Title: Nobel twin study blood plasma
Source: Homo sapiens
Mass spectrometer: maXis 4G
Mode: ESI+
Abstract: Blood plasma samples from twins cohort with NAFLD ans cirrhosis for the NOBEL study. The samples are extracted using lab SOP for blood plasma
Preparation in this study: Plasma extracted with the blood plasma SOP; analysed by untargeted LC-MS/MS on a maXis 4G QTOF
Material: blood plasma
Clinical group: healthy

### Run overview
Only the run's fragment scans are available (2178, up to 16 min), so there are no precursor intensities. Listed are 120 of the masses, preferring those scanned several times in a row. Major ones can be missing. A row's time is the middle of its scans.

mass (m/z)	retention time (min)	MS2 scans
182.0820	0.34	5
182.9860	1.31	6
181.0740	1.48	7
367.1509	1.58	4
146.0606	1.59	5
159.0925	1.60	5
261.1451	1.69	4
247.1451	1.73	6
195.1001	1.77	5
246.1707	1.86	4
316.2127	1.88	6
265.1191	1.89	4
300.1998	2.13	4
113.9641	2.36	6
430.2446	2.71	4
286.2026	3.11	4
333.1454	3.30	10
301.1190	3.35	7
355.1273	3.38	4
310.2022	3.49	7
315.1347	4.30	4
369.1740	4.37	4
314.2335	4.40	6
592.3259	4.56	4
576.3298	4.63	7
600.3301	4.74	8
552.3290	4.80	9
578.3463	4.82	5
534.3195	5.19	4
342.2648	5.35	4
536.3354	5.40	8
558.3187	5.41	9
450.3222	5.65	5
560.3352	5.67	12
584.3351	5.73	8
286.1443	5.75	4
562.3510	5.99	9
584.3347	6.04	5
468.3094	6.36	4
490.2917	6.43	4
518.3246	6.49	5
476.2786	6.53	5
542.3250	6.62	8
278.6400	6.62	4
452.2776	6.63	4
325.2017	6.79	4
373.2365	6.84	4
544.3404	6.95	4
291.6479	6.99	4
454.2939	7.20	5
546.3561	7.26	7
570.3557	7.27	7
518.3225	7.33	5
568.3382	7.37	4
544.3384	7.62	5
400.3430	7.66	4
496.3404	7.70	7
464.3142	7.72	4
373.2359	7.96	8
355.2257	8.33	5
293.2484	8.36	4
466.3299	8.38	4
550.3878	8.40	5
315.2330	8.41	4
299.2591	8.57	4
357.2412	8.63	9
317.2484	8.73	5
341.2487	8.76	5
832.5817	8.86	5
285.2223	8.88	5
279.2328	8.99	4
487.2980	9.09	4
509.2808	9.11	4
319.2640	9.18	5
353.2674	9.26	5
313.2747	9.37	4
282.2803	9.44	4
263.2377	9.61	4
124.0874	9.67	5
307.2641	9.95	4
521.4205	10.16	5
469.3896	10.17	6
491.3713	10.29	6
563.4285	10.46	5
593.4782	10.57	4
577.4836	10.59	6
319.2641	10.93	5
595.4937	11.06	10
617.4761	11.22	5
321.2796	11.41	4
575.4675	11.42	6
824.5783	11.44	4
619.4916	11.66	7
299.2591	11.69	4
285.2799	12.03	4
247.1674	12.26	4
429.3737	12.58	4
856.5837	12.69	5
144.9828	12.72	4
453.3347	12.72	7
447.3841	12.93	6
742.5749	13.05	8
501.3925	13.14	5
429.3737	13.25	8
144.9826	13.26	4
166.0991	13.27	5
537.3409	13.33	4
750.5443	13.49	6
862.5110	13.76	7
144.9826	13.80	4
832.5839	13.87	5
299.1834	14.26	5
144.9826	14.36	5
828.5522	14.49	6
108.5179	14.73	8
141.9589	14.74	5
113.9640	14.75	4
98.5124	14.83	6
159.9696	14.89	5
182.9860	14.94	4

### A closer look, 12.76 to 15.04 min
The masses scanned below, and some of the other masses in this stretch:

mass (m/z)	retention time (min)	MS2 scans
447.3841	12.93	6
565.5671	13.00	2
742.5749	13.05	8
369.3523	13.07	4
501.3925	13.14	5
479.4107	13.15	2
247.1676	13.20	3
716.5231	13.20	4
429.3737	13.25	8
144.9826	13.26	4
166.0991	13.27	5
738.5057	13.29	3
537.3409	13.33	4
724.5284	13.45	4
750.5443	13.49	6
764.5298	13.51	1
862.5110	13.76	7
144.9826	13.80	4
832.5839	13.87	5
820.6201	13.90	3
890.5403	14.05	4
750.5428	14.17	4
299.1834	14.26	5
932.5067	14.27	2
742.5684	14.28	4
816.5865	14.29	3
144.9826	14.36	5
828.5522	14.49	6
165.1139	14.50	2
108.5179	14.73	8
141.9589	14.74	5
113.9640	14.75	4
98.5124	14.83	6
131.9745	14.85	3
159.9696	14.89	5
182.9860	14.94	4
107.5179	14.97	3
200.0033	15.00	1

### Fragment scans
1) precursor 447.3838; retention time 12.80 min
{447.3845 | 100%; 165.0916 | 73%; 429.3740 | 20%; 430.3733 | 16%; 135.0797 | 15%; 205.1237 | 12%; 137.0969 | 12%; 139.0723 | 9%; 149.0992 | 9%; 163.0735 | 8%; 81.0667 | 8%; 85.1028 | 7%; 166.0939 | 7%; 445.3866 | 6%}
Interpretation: C29H51O3+; most likely C29H50O3 as [M+H]+. No structure assigned. Class: Prenol lipids.
Ranked candidates for C29H50O3 [M+H]+: Cc1c(C)c2c(c(C)c1O)CCC(C)(CCCC(C)CC(O)CC(C)CCCC(C)C)O2 (19%); Cc1c(C)c2c(c(C)c1O)CCC(C)(CCCC(C)CCCC(C)CCC(O)C(C)C)O2 (9%); Cc1c(C)c2c(c(C)c1O)CCC(C)(CCCC(C)CCCC(C)CCCC(C)(C)O)O2 (8%); 13-hydroxy-alpha-tocopherol, Cc1c(C)c2c(c(C)c1O)CCC(C)(CCCC(C)CCCC(C)CCCC(C)CO)O2 (6%); Cc1c(C)c2c(c(C)c1O)CCC(C)(CCCCCCCCCCCCCCCCO)O2 (5%); not listed (53%)
Peak assignments: 135.0797 C9H11O+; 137.0969 C9H13O+; 165.0916 C10H13O2+; 205.1237 C13H17O2+; 429.3740 C29H49O2+ loss of H2O; 447.3845 precursor

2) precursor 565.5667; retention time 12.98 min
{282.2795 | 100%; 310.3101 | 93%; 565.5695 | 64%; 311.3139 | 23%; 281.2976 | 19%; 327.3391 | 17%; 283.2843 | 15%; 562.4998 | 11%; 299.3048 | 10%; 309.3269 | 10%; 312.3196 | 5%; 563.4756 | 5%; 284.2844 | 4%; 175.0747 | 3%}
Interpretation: Likely N-[2-(hexadecanoylamino)ethyl]octadecanamide, CCCCCCCCCCCCCCCCCC(=O)NCCNC(=O)CCCCCCCCCCCCCCC or a close isomer (C36H72N2O2, [M+H]+).
Peak assignments: 281.2976 C18H37N2+; 282.2795 C18H36NO+; 299.3048 C18H39N2O+; 309.3269 C20H41N2+; 310.3101 C20H40NO+; 327.3391 C20H43N2O+; 565.5695 precursor

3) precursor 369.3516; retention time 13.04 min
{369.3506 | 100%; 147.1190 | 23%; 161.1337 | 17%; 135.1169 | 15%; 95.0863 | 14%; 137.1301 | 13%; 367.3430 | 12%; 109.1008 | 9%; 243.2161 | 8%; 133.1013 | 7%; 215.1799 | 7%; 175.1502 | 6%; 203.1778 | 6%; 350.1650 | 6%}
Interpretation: The ion is C27H45+.

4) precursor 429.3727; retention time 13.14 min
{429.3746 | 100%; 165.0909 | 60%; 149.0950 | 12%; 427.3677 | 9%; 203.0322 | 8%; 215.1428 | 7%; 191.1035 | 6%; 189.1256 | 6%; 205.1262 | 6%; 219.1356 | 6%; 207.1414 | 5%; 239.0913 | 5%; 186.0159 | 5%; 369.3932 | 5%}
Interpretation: Tentative composition C29H49O2+.
Peak assignments: 165.0909 C10H13O2+; 215.1428 C15H19O+; 429.3746 precursor

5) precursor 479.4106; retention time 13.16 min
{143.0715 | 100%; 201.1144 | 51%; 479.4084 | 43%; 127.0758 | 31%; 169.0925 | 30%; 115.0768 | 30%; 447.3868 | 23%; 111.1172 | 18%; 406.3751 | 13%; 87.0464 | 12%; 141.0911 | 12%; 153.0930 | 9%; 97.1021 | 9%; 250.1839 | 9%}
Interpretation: Tentative composition C30H55O4+.
Peak assignments: 97.1021 C7H13+; 111.1172 C8H15+; 115.0768 C6H11O2+; 127.0758 C7H11O2+; 141.0911 C8H13O2+; 143.0715 C7H11O3+; 447.3868 C29H51O3+ loss of CH4O; 479.4084 precursor

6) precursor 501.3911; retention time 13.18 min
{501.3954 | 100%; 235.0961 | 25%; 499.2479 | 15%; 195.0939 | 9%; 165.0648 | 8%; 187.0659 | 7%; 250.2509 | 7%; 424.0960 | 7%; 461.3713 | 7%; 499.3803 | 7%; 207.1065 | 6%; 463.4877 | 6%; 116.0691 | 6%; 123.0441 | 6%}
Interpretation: Unknown.

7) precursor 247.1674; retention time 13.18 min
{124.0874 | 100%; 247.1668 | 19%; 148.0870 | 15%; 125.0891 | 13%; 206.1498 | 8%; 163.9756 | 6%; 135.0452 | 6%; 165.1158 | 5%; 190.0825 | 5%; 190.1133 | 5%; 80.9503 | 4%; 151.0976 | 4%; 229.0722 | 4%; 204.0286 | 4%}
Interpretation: Tentative composition C12H19N6+. This scan alone may not settle the call.
Peak assignments: 124.0874 C6H10N3+; 148.0870 C8H10N3+ loss of C4H9N3; 151.0976 C7H11N4+ loss of C5H8N2; 247.1668 precursor

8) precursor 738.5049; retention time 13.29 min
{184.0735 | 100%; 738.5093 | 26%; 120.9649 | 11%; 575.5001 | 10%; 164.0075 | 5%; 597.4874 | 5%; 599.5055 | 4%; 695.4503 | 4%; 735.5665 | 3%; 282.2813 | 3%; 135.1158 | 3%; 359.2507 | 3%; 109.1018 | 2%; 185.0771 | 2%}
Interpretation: The ion is C39H74NNaO8P+. Class: Glycerophospholipids. Another ion of the same compound would help confirm this.
Peak assignments: 164.0075 C2H8NNaO4P+; 738.5093 precursor

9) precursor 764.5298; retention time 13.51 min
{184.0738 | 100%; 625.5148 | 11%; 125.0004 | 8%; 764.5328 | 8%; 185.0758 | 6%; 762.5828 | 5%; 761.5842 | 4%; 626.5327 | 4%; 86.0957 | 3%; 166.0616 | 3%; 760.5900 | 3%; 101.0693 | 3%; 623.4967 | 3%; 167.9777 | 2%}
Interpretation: Tentative composition C43H75NO8P+.
Peak assignments: 125.0004 C2H6O4P+; 184.0738 C5H15NO4P+; 764.5328 precursor

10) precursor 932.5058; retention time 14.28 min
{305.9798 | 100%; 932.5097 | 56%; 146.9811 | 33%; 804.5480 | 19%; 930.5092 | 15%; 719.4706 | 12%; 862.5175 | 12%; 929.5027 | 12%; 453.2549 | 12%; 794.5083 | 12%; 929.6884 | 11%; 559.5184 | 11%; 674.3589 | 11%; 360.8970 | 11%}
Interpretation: Unknown.

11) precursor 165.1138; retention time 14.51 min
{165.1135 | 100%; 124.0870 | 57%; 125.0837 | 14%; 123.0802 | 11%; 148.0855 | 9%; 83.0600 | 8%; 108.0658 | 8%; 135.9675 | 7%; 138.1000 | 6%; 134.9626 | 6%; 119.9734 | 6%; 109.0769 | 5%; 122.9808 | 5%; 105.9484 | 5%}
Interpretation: The ion is C8H13N4+.
Peak assignments: 83.0600 C4H7N2+ loss of C4H6N2; 109.0769 C6H9N2+ loss of C2H4N2; 123.0802 C6H9N3+•; 124.0870 C6H10N3+ loss of C2H3N; 125.0837 C5H9N4+ loss of C3H4; 165.1135 precursor

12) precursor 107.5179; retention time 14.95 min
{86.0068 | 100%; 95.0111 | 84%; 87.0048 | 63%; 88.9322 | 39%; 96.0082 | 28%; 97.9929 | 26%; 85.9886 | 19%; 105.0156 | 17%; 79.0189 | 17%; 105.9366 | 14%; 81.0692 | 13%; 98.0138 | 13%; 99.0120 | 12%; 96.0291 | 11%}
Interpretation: No confident match or formula.

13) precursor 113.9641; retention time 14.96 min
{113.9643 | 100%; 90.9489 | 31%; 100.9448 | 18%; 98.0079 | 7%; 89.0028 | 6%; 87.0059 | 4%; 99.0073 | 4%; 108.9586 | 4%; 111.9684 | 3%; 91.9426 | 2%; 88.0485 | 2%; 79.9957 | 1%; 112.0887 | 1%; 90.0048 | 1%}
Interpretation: Likely iron adduct ion: FeC2H4NO+.

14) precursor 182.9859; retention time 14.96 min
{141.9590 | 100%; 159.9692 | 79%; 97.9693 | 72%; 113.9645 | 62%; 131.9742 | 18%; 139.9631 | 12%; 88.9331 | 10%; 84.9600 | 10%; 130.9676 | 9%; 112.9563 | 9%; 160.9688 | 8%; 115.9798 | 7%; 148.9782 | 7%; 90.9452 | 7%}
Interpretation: Likely inorganic or metal-containing ion.

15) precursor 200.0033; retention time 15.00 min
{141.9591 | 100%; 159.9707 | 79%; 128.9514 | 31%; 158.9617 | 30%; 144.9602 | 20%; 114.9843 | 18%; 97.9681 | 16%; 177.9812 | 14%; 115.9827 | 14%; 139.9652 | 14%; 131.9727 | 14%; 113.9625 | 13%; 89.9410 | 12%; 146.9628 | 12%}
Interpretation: Likely inorganic or metal-containing ion.

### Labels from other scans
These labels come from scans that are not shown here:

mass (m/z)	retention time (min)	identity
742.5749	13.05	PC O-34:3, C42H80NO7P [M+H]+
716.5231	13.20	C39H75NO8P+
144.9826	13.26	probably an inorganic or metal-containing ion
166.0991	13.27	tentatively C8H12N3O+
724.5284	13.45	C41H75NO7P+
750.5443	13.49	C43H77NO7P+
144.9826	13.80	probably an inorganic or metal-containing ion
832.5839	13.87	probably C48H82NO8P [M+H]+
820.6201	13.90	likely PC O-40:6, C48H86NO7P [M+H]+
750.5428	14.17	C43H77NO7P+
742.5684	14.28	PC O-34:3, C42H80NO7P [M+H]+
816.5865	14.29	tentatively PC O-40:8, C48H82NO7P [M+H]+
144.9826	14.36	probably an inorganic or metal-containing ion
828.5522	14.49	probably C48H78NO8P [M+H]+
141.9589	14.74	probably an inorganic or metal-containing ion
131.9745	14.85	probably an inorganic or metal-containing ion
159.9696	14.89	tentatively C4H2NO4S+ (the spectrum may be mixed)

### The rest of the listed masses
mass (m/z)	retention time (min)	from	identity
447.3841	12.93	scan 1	probably C29H50O3 [M+H]+
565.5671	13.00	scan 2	likely N-[2-(hexadecanoylamino)ethyl]octadecanamide or an isomer, C36H72N2O2 [M+H]+, usually a lab contaminant
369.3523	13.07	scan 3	probably C27H45+
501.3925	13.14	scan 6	no label
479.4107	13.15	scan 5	tentatively C30H55O4+
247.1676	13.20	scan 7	tentatively C12H19N6+
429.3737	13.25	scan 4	tentatively C29H49O2+
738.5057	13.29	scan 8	probably C39H74NNaO8P+
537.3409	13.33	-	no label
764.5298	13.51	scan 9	tentatively C43H75NO8P+
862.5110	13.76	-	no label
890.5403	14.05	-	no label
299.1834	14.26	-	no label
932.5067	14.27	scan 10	no label
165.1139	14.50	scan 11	C8H13N4+
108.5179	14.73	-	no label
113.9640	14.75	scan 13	probably an iron adduct ion
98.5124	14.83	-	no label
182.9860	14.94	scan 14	probably an inorganic or metal-containing ion
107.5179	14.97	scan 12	no label
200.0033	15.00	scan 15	probably an inorganic or metal-containing ion